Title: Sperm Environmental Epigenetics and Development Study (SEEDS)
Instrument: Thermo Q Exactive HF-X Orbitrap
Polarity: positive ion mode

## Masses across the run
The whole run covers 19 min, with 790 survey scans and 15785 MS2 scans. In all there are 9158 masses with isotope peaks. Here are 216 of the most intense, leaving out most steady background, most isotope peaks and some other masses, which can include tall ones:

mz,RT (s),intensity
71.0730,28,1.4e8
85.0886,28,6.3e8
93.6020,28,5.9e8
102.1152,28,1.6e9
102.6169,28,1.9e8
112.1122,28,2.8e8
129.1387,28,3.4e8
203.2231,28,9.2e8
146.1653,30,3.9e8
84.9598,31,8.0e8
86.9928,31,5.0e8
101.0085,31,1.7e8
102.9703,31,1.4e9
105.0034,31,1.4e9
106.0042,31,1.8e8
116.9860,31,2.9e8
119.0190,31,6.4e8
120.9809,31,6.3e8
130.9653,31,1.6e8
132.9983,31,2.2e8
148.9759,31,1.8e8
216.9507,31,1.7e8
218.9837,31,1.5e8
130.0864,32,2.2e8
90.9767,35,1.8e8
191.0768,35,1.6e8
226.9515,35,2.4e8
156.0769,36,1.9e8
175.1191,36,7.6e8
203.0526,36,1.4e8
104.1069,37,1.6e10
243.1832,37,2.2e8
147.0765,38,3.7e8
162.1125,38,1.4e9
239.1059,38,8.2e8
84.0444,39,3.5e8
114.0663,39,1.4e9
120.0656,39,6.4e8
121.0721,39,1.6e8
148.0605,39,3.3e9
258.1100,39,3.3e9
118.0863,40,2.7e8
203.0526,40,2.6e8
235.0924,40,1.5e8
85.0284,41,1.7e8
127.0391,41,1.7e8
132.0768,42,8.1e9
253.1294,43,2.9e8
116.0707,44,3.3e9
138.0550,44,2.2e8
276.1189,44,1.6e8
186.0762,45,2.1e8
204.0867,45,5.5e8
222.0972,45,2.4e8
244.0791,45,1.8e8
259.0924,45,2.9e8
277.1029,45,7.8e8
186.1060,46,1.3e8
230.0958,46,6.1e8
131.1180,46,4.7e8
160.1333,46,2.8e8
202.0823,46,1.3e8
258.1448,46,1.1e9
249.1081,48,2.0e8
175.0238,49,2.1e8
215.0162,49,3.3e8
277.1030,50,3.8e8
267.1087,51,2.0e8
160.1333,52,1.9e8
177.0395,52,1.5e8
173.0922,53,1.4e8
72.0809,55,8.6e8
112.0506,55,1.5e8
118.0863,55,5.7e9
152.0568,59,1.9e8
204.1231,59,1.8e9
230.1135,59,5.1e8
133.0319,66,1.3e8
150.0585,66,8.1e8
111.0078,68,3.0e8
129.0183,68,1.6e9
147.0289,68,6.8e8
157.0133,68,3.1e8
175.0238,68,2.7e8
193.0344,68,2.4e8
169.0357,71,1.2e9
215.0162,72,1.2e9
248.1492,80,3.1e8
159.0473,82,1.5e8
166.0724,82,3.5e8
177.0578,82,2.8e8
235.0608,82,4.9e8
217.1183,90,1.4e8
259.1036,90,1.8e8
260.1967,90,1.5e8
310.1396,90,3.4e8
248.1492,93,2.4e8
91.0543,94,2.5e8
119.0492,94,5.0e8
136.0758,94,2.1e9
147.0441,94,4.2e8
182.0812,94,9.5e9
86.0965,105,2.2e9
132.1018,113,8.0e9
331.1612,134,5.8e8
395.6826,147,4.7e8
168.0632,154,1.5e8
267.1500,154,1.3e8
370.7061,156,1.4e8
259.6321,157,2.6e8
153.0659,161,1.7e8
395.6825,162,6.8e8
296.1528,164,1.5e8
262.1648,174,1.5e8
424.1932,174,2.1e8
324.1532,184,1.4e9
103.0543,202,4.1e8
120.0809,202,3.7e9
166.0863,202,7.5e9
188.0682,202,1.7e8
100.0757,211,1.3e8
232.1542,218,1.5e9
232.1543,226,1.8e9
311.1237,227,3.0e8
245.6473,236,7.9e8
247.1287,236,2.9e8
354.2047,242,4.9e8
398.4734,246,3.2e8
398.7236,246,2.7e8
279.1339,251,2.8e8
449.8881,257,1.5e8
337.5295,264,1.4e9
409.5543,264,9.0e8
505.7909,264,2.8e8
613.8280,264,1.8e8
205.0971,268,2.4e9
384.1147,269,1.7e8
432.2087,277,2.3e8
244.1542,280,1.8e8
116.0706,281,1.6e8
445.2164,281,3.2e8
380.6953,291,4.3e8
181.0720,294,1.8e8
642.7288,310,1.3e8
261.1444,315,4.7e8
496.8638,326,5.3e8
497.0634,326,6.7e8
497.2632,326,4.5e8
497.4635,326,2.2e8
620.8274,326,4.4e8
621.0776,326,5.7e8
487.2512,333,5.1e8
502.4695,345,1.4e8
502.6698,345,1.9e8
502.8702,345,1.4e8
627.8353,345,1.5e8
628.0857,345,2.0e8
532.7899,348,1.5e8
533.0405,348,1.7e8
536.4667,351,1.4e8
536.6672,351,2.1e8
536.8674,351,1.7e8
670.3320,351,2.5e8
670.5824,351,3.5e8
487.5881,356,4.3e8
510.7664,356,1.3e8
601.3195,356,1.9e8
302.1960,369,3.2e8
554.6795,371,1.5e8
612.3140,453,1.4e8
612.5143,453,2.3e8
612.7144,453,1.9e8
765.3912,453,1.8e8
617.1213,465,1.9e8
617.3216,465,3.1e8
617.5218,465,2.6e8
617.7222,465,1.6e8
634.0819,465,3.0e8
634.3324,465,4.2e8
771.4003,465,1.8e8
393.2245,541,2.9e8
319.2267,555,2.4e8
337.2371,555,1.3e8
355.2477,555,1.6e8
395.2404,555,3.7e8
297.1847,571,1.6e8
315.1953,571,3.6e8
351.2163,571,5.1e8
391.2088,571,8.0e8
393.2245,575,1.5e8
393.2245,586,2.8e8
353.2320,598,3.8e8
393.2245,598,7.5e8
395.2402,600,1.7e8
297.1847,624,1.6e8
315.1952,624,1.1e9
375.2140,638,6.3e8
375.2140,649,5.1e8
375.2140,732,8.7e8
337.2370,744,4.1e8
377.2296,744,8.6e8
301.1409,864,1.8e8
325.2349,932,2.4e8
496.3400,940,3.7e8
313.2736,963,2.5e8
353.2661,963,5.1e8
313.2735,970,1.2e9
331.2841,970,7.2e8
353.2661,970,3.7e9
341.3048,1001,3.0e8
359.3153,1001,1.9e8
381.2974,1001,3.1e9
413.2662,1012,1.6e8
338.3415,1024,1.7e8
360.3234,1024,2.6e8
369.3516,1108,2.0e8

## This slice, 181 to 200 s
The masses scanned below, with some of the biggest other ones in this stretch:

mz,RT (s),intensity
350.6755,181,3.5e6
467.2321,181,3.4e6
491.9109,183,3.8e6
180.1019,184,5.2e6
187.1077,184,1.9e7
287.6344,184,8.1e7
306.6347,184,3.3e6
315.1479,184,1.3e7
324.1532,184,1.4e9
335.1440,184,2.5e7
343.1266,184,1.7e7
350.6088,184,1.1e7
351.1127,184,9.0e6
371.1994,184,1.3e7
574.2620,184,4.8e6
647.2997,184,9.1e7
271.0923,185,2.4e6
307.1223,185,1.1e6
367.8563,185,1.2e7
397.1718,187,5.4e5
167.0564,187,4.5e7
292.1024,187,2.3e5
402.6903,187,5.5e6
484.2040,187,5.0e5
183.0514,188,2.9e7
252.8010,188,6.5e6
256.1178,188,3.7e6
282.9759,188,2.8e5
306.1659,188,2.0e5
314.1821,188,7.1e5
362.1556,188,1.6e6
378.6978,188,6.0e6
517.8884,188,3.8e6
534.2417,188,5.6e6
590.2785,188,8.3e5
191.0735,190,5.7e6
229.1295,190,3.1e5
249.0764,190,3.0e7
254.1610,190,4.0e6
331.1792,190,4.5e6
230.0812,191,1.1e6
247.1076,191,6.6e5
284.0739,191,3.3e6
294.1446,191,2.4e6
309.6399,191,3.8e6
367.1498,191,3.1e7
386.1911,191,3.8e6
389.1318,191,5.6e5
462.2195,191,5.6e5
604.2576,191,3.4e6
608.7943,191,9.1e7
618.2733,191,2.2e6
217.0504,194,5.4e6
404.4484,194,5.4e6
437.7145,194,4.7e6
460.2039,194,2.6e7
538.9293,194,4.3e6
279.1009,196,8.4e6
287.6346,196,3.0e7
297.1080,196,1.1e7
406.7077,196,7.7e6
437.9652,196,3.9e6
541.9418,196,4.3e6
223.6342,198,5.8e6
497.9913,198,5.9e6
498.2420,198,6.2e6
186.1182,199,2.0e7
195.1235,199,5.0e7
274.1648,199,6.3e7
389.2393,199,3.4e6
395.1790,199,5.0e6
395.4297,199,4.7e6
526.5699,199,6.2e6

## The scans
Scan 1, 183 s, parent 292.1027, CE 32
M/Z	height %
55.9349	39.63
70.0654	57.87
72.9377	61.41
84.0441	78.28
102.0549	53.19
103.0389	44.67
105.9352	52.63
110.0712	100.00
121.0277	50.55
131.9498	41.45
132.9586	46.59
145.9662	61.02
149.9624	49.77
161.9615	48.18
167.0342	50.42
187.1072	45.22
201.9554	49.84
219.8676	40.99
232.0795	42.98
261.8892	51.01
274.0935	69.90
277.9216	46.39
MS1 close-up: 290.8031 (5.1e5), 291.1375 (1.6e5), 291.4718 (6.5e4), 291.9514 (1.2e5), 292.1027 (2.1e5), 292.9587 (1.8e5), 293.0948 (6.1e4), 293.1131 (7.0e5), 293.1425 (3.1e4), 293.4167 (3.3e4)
Losses from the precursor: H2O to 274.0935. Small ions: 110.0712 C5H8N3+, 103.0389 C4H7O3+, 102.0549 C4H8NO2+, 84.0441 C4H6NO+, 70.0654 C4H8N+.

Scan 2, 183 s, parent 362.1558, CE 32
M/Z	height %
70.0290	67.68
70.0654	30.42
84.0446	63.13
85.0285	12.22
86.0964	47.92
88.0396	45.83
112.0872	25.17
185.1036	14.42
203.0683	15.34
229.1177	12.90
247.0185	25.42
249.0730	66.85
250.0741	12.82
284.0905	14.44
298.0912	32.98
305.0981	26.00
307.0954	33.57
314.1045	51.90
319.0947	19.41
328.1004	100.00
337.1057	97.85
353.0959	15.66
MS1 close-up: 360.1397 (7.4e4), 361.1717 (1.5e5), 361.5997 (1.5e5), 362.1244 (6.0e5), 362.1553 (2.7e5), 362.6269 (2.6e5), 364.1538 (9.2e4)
The ion is C14H24N3O8+. This scan alone may not settle the call. The spectrum may be mixed.

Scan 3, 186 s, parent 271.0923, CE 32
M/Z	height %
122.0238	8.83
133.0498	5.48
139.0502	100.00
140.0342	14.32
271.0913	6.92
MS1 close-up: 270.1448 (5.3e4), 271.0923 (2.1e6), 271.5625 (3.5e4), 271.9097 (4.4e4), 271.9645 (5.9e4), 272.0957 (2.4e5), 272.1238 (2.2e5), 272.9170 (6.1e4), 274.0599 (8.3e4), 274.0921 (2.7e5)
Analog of 5-Methyluridine (Cc1cn(C2OC(CO)C(O)C2O)c(=O)[nH]c1=O); mass difference +12.0000, +C. 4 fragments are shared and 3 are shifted. That gives C11H14N2O6 ([M+H]+). The scaffold is a hypothesis.
Peak assignments:
- m/z 122.0238 C6H4NO2+ (loss of C5H11NO4)
- m/z 133.0498 C5H9O4+ (loss of C6H6N2O2)
- m/z 139.0502 C6H7N2O2+ (loss of C5H8O4)
- m/z 271.0913 C11H15N2O6+ (precursor)

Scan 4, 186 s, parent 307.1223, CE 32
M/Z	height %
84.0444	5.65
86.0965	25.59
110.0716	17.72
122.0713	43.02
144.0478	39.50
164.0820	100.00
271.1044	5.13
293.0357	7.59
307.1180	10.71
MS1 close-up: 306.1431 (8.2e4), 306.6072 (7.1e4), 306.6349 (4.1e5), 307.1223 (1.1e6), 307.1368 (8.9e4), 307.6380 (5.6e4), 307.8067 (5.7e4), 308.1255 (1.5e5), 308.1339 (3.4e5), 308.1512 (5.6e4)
C14H19N4O2S+; most likely C14H19N4O2S as [M]+. No structure assigned. Confidence 0.94.
Possible structures for C14H19N4O2S [M]+ (probability):
- CC(=O)Nc1nc(C)ncc1C[n+]1csc(CCO)c1C (in silico) (0.20)
- CC(=O)OCCc1sc[n+](Cc2cnc(C)nc2N)c1C (0.09)
- CC(=O)Nc1ccc(C[n+]2csc(CCO)c2C)c(N)n1 (0.03)
- none of these (0.68)
Peak assignments:
- m/z 84.0444 C4H6NO+
- m/z 86.0965 C5H12N+
- m/z 110.0716 C5H8N3+ (loss of C9H11NO2S)
- m/z 122.0713 C6H8N3+ (loss of C8H11NO2S)
- m/z 144.0478 C6H10NOS+ (loss of C8H9N3O)
- m/z 164.0820 C8H10N3O+ (loss of C6H9NOS)

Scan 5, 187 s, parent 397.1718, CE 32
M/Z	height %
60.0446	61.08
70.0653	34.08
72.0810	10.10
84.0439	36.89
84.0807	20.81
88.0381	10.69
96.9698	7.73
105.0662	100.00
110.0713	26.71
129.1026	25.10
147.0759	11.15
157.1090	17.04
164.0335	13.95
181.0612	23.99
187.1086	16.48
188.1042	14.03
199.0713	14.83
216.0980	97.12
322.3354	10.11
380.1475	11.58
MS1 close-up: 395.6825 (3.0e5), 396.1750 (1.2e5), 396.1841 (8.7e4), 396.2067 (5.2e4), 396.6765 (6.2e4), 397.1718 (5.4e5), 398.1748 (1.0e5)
Tentatively Ser-Gln-Tyr, NC(=O)CCC(NC(=O)C(N)CO)C(=O)NC(Cc1ccc(O)cc1)C(=O)O or a related isomer (C17H24N4O7, [M+H]+). Confidence 0.58.
Peak assignments:
- m/z 60.0446 C2H6NO+
- m/z 70.0653 C4H8N+
- m/z 72.0810 C4H10N+
- m/z 84.0439 C4H6NO+
- m/z 84.0807 C5H10N+
- m/z 105.0662 C3H9N2O2+
- m/z 110.0713 C5H8N3+
- m/z 129.1026 C6H13N2O+
- m/z 147.0759 C5H11N2O3+
- m/z 157.1090 C6H13N4O+
- m/z 164.0335 C8H6NO3+
- m/z 181.0612 C8H9N2O3+
- m/z 187.1086 C8H15N2O3+
- m/z 199.0713 C8H11N2O4+ (loss of C9H14N2O3)
- m/z 216.0980 C8H14N3O4+ (loss of C9H11NO3)

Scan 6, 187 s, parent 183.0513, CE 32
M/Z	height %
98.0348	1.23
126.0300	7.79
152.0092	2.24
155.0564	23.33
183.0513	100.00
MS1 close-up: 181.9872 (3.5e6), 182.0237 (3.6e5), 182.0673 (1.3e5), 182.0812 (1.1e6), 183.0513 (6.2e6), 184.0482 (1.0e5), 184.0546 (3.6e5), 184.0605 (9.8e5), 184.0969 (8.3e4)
C6H7N4O3+; most likely C6H6N4O3 as [M+H]+. No structure assigned. Confidence 0.99.
Possible structures for C6H6N4O3 [M+H]+ (probability):
- 1-methyluric acid, Cn1c(=O)[nH]c2[nH]c(=O)[nH]c2c1=O (0.37)
- 3-methyl-4,9-dihydropurine-2,6,8-trione, CN1C(=O)NC(=O)C2=NC(=O)NC21 (0.28)
- CN1C(=O)NC(=N)C(=NC=O)C1=O (0.17)
- 2-methoxy-7,9-dihydro-1H-purine-6,8-dione, COc1nc2[nH]c(=O)[nH]c2c(=O)[nH]1 (0.08)
- none of these (0.10)
Peak assignments:
- m/z 98.0348 C3H4N3O+ (loss of C3H3NO2)
- m/z 126.0300 C4H4N3O2+ (loss of C2H3NO)
- m/z 155.0564 C5H7N4O2+ (loss of CO)
- m/z 183.0513 C6H7N4O3+ (precursor)

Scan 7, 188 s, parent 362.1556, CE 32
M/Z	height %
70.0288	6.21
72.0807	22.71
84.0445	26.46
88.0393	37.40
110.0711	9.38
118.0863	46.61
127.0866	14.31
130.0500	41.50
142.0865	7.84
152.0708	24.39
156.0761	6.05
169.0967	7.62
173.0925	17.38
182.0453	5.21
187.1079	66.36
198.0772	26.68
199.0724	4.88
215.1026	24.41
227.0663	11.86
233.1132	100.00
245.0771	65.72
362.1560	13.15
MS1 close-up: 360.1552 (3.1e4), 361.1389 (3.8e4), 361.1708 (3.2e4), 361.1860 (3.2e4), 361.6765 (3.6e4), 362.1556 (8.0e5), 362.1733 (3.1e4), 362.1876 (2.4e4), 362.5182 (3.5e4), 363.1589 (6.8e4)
C14H24N3O8+; most likely C14H23N3O8 as [M+H]+. No structure assigned. Confidence 1.00.
Possible structures for C14H23N3O8 [M+H]+ (probability):
- CC(C)C(NC(=O)C(CC(=O)O)NC(=O)CCC(N)C(=O)O)C(=O)O (in silico) (0.11)
- none of these (0.89)
Peak assignments:
- m/z 70.0288 C3H4NO+
- m/z 72.0807 C4H10N+
- m/z 84.0445 C4H6NO+
- m/z 88.0393 C3H6NO2+
- m/z 110.0711 C5H8N3+
- m/z 118.0863 C5H12NO2+
- m/z 127.0866 C6H11N2O+
- m/z 130.0500 C5H8NO3+
- m/z 142.0865 C7H12NO2+
- m/z 152.0708 C8H10NO2+
- m/z 156.0761 C6H10N3O2+
- m/z 169.0967 C8H13N2O2+ (loss of C6H11NO6)
- m/z 173.0925 C7H13N2O3+ (loss of C7H11NO5)
- m/z 182.0453 C8H8NO4+ (loss of C6H16N2O4)
- m/z 187.1079 C8H15N2O3+ (loss of C6H9NO5)
- m/z 198.0772 C9H12NO4+ (loss of C5H12N2O4)
- m/z 199.0724 C8H11N2O4+ (loss of C6H13NO4)
- m/z 215.1026 C9H15N2O4+ (loss of C5H9NO4)
- m/z 227.0663 C9H11N2O5+ (loss of C5H13NO3)
- m/z 233.1132 C9H17N2O5+ (loss of C5H7NO3)
- m/z 245.0771 C9H13N2O6+ (loss of C5H11NO2)
- m/z 362.1560 C14H24N3O8+ (precursor)

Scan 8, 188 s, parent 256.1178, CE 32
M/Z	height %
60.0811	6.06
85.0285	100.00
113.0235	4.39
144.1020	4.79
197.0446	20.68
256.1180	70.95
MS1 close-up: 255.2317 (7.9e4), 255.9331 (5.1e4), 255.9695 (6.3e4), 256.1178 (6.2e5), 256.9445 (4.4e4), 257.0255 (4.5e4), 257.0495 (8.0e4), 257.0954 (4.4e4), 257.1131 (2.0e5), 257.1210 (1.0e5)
The ion is C12H18NO5+. Confidence 0.99.
Peak assignments:
- m/z 60.0811 C3H10N+ (loss of C9H8O5)
- m/z 85.0285 C4H5O2+ (loss of C8H13NO3)
- m/z 113.0235 C5H5O3+ (loss of C7H13NO2)
- m/z 144.1020 C7H14NO2+ (loss of C5H4O3)
- m/z 197.0446 C9H9O5+ (loss of C3H9N)
- m/z 256.1180 C12H18NO5+ (precursor)

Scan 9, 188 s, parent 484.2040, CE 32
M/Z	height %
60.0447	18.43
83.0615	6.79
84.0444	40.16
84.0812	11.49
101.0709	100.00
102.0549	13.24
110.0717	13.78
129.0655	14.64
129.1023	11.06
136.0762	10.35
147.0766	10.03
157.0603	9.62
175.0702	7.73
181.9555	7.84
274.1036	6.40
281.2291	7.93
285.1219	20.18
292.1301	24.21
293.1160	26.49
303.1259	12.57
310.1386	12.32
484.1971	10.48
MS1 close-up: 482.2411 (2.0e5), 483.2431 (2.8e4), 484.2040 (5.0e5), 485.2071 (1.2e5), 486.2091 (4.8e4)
Small ions: 157.0603 C6H9N2O3+, 147.0766 C5H11N2O3+, 136.0762 C8H10NO+, 129.1023 C6H13N2O+, 129.0655 C5H9N2O2+, 110.0717 C5H8N3+, 102.0549 C4H8NO2+, 101.0709 C4H9N2O+, 84.0812 C5H10N+, 84.0444 C4H6NO+, 60.0447 C2H6NO+.

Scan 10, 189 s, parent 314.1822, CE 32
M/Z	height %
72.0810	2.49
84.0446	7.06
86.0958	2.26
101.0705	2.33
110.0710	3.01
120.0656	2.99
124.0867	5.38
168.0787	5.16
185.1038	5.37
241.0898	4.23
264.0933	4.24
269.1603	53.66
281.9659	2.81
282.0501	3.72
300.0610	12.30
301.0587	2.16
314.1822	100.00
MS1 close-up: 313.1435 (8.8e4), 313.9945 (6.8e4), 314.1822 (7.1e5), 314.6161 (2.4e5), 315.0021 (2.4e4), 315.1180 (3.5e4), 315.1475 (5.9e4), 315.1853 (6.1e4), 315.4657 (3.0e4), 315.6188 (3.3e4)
Losses from the precursor: CH3NO to 269.1603. Small ions: 124.0867 C6H10N3+, 120.0656 C4H10NO3+, 110.0710 C5H8N3+, 84.0446 C4H6NO+. Candidate ion formulas, none certain: C13H24N5O4+ 0.36.

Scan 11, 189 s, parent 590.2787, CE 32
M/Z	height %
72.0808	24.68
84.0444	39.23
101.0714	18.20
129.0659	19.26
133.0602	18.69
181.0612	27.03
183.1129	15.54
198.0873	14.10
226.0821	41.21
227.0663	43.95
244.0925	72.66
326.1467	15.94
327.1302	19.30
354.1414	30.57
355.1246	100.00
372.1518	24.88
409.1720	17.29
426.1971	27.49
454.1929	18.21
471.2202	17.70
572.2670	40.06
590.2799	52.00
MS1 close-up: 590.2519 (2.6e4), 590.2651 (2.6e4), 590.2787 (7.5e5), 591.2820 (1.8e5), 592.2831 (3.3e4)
C23H40N7O11+; most likely C23H39N7O11 as [M+H]+. No structure assigned. Confidence 0.98.
Possible structures for C23H39N7O11 [M+H]+ (probability):
- CC(C)C(NC(=O)C(CCC(N)=O)NC(=O)C(CC(=O)O)NC(=O)C(N)CCC(N)=O)C(=O)NC(C(=O)O)C(C)O (in silico) (0.12)
- none of these (0.88)
Peak assignments:
- m/z 72.0808 C4H10N+
- m/z 84.0444 C4H6NO+
- m/z 101.0714 C4H9N2O+
- m/z 129.0659 C5H9N2O2+
- m/z 133.0602 C4H9N2O3+
- m/z 181.0612 C8H9N2O3+
- m/z 183.1129 C9H15N2O2+
- m/z 198.0873 C8H12N3O3+
- m/z 226.0821 C9H12N3O4+
- m/z 227.0663 C9H11N2O5+
- m/z 244.0925 C9H14N3O5+
- m/z 326.1467 C13H20N5O5+
- m/z 327.1302 C13H19N4O6+
- m/z 354.1414 C14H20N5O6+
- m/z 372.1518 C14H22N5O7+
- m/z 454.1929 C19H28N5O8+ (loss of C4H12N2O3)
- m/z 471.2202 C19H31N6O8+ (loss of C4H9NO3)
- m/z 572.2670 C23H38N7O10+ (loss of H2O)
- m/z 590.2799 C23H40N7O11+ (precursor)

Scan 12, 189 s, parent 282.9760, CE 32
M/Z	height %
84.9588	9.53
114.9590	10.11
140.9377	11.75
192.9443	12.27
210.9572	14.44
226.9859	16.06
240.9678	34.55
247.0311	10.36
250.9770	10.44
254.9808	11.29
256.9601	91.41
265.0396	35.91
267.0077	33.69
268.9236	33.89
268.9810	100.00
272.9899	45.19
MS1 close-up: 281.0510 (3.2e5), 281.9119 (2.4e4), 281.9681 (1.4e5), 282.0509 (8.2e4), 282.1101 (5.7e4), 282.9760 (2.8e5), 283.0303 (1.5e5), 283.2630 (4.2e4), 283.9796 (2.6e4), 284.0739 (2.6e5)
Likely inorganic or metal-containing ion. Confidence 0.80.

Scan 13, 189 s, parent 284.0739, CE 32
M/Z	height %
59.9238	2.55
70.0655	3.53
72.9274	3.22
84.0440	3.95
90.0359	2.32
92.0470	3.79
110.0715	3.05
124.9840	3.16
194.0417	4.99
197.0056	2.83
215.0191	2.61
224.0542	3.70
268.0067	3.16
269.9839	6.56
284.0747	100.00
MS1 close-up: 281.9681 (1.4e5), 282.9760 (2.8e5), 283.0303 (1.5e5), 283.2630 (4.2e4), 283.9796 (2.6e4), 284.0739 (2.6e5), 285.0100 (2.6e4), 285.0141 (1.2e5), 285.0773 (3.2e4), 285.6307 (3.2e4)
C10H15NNaO7+; most likely C10H15NO7 as [M+Na]+. No structure assigned. This scan alone may not settle the call. Confidence 0.91.
Peak assignments:
- m/z 70.0655 C4H8N+
- m/z 84.0440 C4H6NO+
- m/z 92.0470 C4H7NNa+ (loss of C6H8O7)
- m/z 124.9840 C3H2NaO4+ (loss of C7H13NO3)
- m/z 194.0417 C7H9NNaO4+ (loss of C3H6O3)
- m/z 197.0056 C6H6NaO6+ (loss of C4H9NO)
- m/z 215.0191 C8H7O7+
- m/z 284.0747 C10H15NNaO7+ (precursor)

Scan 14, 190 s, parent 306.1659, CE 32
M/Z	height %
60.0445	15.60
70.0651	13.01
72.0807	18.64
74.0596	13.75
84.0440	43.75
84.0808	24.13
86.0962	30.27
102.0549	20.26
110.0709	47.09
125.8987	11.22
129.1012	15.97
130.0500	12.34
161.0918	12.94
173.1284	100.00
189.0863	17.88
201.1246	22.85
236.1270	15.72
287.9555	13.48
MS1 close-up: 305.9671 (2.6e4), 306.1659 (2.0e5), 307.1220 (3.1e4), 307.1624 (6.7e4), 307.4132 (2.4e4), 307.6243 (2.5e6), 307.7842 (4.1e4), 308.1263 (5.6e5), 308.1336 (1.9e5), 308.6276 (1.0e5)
Ion formula probably C12H24N3O6+. Confidence 0.64.
Possible structures for C12H23N3O6 [M+H]+ (probability):
- Ser-Leu-Ser, CC(C)CC(NC(=O)C(N)CO)C(=O)NC(CO)C(=O)O (0.24)
- Thr-Val-Ser, CC(C)C(NC(=O)C(N)C(C)O)C(=O)NC(CO)C(=O)O (0.08)
- Ser-Ile-Ser, CCC(C)C(NC(=O)C(N)CO)C(=O)NC(CO)C(=O)O (0.07)
- Ile-Ser-Ser, CCC(C)C(N)C(=O)NC(CO)C(=O)NC(CO)C(=O)O (0.06)
- none of these (0.55)
Peak assignments:
- m/z 60.0445 C2H6NO+
- m/z 70.0651 C4H8N+
- m/z 72.0807 C4H10N+
- m/z 74.0596 C3H8NO+
- m/z 84.0440 C4H6NO+
- m/z 84.0808 C5H10N+
- m/z 86.0962 C5H12N+
- m/z 102.0549 C4H8NO2+
- m/z 110.0709 C5H8N3+ (loss of C7H16O6)
- m/z 130.0500 C5H8NO3+ (loss of C7H16N2O3)
- m/z 161.0918 C6H13N2O3+ (loss of C6H11NO3)
- m/z 173.1284 C8H17N2O2+ (loss of C4H7NO4)
- m/z 189.0863 C7H13N2O4+ (loss of C5H11NO2)

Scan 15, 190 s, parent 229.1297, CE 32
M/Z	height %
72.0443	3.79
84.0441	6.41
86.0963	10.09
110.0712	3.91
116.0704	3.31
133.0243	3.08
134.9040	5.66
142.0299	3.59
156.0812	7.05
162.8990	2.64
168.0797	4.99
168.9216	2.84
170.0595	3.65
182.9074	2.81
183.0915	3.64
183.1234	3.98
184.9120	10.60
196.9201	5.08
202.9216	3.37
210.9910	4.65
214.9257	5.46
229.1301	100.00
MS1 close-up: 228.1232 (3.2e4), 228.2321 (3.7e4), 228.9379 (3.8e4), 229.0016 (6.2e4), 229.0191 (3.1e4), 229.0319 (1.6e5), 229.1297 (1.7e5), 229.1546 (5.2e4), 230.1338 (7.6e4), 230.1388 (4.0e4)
Losses from the precursor: CH2O2 to 183.1234. Small ions: 116.0704 C5H10NO2+, 110.0712 C5H8N3+, 86.0963 C5H12N+, 84.0441 C4H6NO+, 72.0443 C3H6NO+. The spectrum may be mixed.

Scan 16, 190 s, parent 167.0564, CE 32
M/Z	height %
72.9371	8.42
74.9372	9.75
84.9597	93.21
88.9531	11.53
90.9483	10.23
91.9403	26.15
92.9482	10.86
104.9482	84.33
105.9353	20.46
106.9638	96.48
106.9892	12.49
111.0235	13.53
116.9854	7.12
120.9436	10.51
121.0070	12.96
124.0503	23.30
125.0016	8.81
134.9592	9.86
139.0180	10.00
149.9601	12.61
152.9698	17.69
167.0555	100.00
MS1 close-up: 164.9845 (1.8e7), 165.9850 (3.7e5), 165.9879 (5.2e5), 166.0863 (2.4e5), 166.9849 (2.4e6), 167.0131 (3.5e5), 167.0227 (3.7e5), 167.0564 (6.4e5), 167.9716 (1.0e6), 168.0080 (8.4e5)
Likely inorganic or metal-containing ion. Confidence 0.80. The spectrum may be mixed.

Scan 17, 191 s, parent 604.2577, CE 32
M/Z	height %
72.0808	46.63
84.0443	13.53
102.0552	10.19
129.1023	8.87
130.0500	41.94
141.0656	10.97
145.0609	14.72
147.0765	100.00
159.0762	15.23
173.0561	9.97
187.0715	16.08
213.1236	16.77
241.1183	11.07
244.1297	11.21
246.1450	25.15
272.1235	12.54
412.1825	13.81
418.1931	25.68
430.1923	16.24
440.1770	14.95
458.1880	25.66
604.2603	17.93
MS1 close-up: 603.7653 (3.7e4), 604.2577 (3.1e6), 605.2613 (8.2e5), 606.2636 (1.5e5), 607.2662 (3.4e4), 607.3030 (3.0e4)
C23H38N7O12+; most likely C23H37N7O12 as [M+H]+. No structure assigned. Confidence 0.97.
Peak assignments:
- m/z 72.0808 C4H10N+
- m/z 84.0443 C4H6NO+
- m/z 102.0552 C4H8NO2+
- m/z 129.1023 C6H13N2O+
- m/z 130.0500 C5H8NO3+
- m/z 141.0656 C6H9N2O2+
- m/z 145.0609 C5H9N2O3+
- m/z 147.0765 C5H11N2O3+
- m/z 159.0762 C6H11N2O3+
- m/z 173.0561 C6H9N2O4+
- m/z 187.0715 C7H11N2O4+
- m/z 213.1236 C10H17N2O3+
- m/z 241.1183 C11H17N2O4+
- m/z 246.1450 C10H20N3O4+
- m/z 272.1235 C11H18N3O5+
- m/z 458.1880 C18H28N5O9+ (loss of C5H10N2O3)
- m/z 604.2603 C23H38N7O12+ (precursor)

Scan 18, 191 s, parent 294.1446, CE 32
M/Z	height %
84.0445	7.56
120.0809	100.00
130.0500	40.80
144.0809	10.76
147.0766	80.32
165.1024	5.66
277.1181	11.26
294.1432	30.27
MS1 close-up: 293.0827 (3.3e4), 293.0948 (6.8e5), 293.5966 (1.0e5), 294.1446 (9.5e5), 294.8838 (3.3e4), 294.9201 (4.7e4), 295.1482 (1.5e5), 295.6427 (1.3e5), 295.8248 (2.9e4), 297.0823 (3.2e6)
Formula C14H19N3O4, ion [M+H]+. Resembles Phe-Gln (c1cccc(CC(N)C(=O)NC(CCC(N)=O)C(=O)O)c1) but not peak for peak; possibly an isomer.
Peak assignments:
- m/z 84.0445 C4H6NO+
- m/z 120.0809 C8H10N+ (loss of C6H10N2O4)
- m/z 130.0500 C5H8NO3+ (loss of C9H12N2O)
- m/z 147.0766 C5H11N2O3+ (loss of C9H9NO)
- m/z 165.1024 C9H13N2O+ (loss of C5H7NO3)
- m/z 277.1181 C14H17N2O4+ (loss of NH3)
- m/z 294.1432 C14H20N3O4+ (precursor)

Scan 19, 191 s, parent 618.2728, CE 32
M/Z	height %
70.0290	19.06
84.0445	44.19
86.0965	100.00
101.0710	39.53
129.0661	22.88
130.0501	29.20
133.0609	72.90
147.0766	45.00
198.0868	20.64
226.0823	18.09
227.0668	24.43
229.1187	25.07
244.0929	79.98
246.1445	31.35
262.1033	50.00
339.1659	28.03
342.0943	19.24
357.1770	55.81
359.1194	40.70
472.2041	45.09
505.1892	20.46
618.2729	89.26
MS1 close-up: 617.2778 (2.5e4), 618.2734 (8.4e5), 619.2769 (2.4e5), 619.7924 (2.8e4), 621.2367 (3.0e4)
C24H40N7O12+; most likely C24H39N7O12 as [M+H]+. No structure assigned. Confidence 1.00.
Peak assignments:
- m/z 70.0290 C3H4NO+
- m/z 84.0445 C4H6NO+
- m/z 86.0965 C5H12N+
- m/z 101.0710 C4H9N2O+
- m/z 129.0661 C5H9N2O2+
- m/z 130.0501 C5H8NO3+
- m/z 133.0609 C4H9N2O3+
- m/z 147.0766 C5H11N2O3+
- m/z 198.0868 C8H12N3O3+
- m/z 226.0823 C9H12N3O4+
- m/z 227.0668 C9H11N2O5+
- m/z 229.1187 C10H17N2O4+
- m/z 244.0929 C9H14N3O5+
- m/z 246.1445 C10H20N3O4+
- m/z 262.1033 C9H16N3O6+
- m/z 342.0943 C13H16N3O8+
- m/z 472.2041 C19H30N5O9+ (loss of C5H10N2O3)
- m/z 505.1892 C18H29N6O11+ (loss of C6H11NO)
- m/z 618.2729 C24H40N7O12+ (precursor)

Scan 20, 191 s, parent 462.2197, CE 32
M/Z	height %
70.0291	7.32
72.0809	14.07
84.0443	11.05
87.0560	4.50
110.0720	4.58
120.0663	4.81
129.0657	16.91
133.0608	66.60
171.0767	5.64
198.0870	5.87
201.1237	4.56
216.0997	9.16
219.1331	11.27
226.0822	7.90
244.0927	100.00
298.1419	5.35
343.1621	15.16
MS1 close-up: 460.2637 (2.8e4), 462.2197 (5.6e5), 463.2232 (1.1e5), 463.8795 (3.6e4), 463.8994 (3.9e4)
Small ions: 171.0767 C7H11N2O3+, 129.0657 C5H9N2O2+, 84.0443 C4H6NO+, 72.0809 C4H10N+, 70.0291 C3H4NO+.

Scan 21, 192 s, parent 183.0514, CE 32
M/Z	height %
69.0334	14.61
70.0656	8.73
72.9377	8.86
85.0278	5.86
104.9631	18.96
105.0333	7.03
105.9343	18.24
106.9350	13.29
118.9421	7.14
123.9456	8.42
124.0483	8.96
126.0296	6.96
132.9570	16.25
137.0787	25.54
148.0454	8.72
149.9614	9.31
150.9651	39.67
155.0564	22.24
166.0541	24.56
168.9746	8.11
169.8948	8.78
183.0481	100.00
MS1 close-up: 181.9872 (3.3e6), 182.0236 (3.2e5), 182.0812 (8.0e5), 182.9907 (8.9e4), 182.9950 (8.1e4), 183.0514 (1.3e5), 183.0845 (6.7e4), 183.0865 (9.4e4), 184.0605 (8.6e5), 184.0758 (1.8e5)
Losses from the precursor: CO to 155.0564. The spectrum may be mixed.

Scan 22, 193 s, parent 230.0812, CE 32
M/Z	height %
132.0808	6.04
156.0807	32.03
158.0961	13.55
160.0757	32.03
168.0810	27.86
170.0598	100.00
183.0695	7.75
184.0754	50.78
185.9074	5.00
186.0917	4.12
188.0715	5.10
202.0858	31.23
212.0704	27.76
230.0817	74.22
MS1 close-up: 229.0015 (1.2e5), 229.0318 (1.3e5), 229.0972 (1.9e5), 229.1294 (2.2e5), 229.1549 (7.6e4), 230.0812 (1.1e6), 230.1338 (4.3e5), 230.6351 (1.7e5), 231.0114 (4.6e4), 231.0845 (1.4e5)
Precursor ion composition C13H12NO3+; no structure assigned.
Peak assignments:
- m/z 132.0808 C9H10N+ (loss of C4H2O3)
- m/z 156.0807 C11H10N+ (loss of C2H2O3)
- m/z 158.0961 C11H12N+ (loss of C2O3)
- m/z 160.0757 C10H10NO+ (loss of C3H2O2)
- m/z 168.0810 C12H10N+ (loss of CH2O3)
- m/z 170.0598 C11H8NO+ (loss of C2H4O2)
- m/z 184.0754 C12H10NO+ (loss of CH2O2)
- m/z 186.0917 C12H12NO+ (loss of CO2)
- m/z 188.0715 C11H10NO2+ (loss of C2H2O)
- m/z 202.0858 C12H12NO2+ (loss of CO)
- m/z 212.0704 C13H10NO2+ (loss of H2O)
- m/z 230.0817 C13H12NO3+ (precursor)

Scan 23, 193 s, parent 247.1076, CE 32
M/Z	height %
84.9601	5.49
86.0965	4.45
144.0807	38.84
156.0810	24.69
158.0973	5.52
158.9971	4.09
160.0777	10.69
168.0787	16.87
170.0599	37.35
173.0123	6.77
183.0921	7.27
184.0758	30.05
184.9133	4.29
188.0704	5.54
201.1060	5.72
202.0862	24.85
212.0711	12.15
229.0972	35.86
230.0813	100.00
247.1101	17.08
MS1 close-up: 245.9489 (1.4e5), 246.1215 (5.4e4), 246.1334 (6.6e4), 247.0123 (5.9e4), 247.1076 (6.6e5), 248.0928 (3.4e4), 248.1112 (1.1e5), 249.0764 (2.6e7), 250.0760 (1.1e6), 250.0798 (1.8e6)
Level 4: C13H15N2O3+.
Peak assignments:
- m/z 144.0807 C10H10N+ (loss of C3H5NO3)
- m/z 156.0810 C11H10N+ (loss of C2H5NO3)
- m/z 158.0973 C11H12N+ (loss of C2H3NO3)
- m/z 168.0787 C9H12O3+•
- m/z 170.0599 C11H8NO+ (loss of C2H7NO2)
- m/z 183.0921 C12H11N2+ (loss of CH2O2 + H2O)
- m/z 184.0758 C12H10NO+ (loss of CH5NO2)
- m/z 188.0704 C11H10NO2+ (loss of C2H5NO)
- m/z 202.0862 C12H12NO2+ (loss of CH3NO)
- m/z 212.0711 C13H10NO2+ (loss of H2O + NH3)
- m/z 229.0972 C13H13N2O2+ (loss of H2O)
- m/z 230.0813 C13H12NO3+ (loss of NH3)
- m/z 247.1101 C13H15N2O3+ (precursor)

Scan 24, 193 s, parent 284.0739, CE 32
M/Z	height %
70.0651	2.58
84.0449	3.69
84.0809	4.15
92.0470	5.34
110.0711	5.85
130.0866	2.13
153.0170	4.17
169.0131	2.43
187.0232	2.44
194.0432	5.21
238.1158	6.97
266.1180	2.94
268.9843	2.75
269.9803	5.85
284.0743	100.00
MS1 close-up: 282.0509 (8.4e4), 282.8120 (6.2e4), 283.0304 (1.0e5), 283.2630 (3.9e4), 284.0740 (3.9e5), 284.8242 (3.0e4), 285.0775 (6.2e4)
C10H15NNaO7+; most likely C10H15NO7 as [M+Na]+. No structure assigned. This scan alone may not settle the call. Confidence 0.91.
Peak assignments:
- m/z 70.0651 C4H8N+
- m/z 84.0449 C4H6NO+
- m/z 84.0809 C5H10N+ (loss of C5H5NaO7)
- m/z 92.0470 C4H7NNa+ (loss of C6H8O7)
- m/z 130.0866 C6H12NO2+ (loss of C4H3NaO5)
- m/z 169.0131 C7H5O5+
- m/z 187.0232 C7H7O6+ (loss of C3H8NNaO)
- m/z 194.0432 C7H9NNaO4+ (loss of C3H6O3)
- m/z 284.0743 C10H15NNaO7+ (precursor)

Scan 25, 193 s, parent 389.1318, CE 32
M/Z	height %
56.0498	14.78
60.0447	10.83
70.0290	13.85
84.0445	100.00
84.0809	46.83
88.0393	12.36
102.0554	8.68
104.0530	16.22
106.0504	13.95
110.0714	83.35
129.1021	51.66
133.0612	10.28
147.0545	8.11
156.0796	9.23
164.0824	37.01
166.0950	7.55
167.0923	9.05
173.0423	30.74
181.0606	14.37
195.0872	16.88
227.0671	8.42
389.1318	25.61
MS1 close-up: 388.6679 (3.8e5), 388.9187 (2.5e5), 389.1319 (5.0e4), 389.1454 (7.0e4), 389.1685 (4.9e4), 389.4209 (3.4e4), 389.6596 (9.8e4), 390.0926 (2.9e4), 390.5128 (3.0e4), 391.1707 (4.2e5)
[M+Na]+ of C17H22N2O7; best candidate, uncertain: Tryptophan 2-C-mannoside, NC(Cc1c(C2OC(CO)C(O)C(O)C2O)[nH]c2ccccc12)C(=O)O. Another ion of the same compound would help confirm this. Confidence 0.50. The spectrum may be mixed.
Peak assignments:
- m/z 56.0498 C3H6N+
- m/z 60.0447 C2H6NO+
- m/z 70.0290 C3H4NO+
- m/z 84.0445 C4H6NO+
- m/z 84.0809 C5H10N+
- m/z 88.0393 C3H6NO2+
- m/z 102.0554 C4H8NO2+
- m/z 106.0504 C3H8NO3+
- m/z 129.1021 C6H13N2O+
- m/z 133.0612 C4H9N2O3+
- m/z 147.0545 C8H7N2O+
- m/z 164.0824 C10H12O2+•
- m/z 167.0923 C6H15O5+
- m/z 173.0423 C5H10NaO5+
- m/z 181.0606 C8H9N2O3+
- m/z 195.0872 C7H15O6+ (loss of C10H7N2NaO)
- m/z 389.1318 C17H22N2NaO7+ (precursor)

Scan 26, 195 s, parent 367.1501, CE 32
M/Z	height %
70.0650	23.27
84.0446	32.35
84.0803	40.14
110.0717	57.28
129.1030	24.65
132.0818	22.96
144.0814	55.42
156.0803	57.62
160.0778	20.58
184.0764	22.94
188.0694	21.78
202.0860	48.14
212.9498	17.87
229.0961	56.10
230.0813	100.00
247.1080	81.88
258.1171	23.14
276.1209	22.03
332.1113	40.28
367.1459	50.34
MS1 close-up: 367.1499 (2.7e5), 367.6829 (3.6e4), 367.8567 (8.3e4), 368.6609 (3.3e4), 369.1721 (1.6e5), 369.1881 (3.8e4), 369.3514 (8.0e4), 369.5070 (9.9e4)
Elutes with scan 25, and together they fit one molecule, C17H22N2O7, as [M+Na]+ there and [M+H]+ here. Going by this scan only: Small ions: 156.0803 C11H10N+, 144.0814 C10H10N+, 110.0717 C5H8N3+, 84.0803 C5H10N+, 84.0446 C4H6NO+, 70.0650 C4H8N+. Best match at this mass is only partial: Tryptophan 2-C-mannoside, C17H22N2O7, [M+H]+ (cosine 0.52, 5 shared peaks).

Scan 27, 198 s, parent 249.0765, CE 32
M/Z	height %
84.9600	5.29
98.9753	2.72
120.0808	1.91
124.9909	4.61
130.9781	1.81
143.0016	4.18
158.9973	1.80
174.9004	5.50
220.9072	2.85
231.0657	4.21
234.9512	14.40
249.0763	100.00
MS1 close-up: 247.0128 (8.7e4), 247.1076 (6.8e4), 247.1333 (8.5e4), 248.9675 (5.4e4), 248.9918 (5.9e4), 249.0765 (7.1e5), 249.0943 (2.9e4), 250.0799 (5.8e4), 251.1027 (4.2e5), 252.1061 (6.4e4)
Losses from the precursor: H2O to 231.0657.

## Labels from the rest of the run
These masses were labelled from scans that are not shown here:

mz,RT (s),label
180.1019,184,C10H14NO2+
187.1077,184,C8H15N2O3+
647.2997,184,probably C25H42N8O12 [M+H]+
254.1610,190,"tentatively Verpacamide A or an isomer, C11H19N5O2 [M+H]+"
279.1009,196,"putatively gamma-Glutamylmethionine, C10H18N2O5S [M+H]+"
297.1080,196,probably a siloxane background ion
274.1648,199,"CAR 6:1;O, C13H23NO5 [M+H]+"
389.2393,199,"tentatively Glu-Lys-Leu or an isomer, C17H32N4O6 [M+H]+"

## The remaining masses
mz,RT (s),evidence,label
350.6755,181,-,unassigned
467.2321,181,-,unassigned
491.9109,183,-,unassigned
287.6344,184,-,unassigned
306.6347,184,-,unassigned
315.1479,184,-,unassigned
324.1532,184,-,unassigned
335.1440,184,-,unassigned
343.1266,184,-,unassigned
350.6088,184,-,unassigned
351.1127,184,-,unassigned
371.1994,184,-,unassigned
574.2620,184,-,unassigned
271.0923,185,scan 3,probably C11H14N2O6 [M+H]+
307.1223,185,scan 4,probably C14H19N4O2S [M]+
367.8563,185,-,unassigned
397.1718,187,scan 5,"tentatively Ser-Gln-Tyr or an isomer, C17H24N4O7 [M+H]+"
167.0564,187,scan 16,probably an inorganic or metal-containing ion
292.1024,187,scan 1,unassigned
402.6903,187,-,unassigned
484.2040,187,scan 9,unassigned
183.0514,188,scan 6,probably C6H6N4O3 [M+H]+
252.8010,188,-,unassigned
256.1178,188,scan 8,C12H18NO5+
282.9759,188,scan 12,probably an inorganic or metal-containing ion
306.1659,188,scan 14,tentatively C12H24N3O6+
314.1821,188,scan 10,unassigned
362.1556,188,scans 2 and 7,probably C14H23N3O8 [M+H]+
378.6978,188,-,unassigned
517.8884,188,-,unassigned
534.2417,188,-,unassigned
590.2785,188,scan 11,probably C23H39N7O11 [M+H]+
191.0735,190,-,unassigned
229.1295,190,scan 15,unassigned
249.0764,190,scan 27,unassigned
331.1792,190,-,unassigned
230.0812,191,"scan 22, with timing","C13H12NO3+, probably an in-source fragment of the molecule that gives 247.1076 (C13H15N2O3+)"
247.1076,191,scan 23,C13H15N2O3+
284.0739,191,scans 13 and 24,probably C10H15NO7 [M+Na]+
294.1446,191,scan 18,"tentatively Phe-Gln or an isomer, C14H19N3O4 [M+H]+"
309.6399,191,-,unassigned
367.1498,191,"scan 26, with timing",probably [M+H]+ of the molecule that gives 389.1318 (tentatively Tryptophan 2-C-mannoside)
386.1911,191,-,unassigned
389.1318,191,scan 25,"tentatively Tryptophan 2-C-mannoside, C17H22N2O7 [M+Na]+ (the spectrum may be mixed)"
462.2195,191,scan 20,unassigned
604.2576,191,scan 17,probably C23H37N7O12 [M+H]+
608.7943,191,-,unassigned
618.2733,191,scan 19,probably C24H39N7O12 [M+H]+
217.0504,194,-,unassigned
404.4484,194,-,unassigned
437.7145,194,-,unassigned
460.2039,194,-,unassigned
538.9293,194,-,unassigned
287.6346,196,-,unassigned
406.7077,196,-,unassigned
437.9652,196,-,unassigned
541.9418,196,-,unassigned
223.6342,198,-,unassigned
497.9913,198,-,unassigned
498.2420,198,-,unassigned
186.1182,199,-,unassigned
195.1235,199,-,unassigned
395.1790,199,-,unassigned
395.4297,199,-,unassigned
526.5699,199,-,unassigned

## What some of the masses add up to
- At 191 s, 2 masses probably come from one molecule, tentatively Tryptophan 2-C-mannoside (C17H22N2O7): 389.1318 [M+Na]+ and 367.1498 [M+H]+.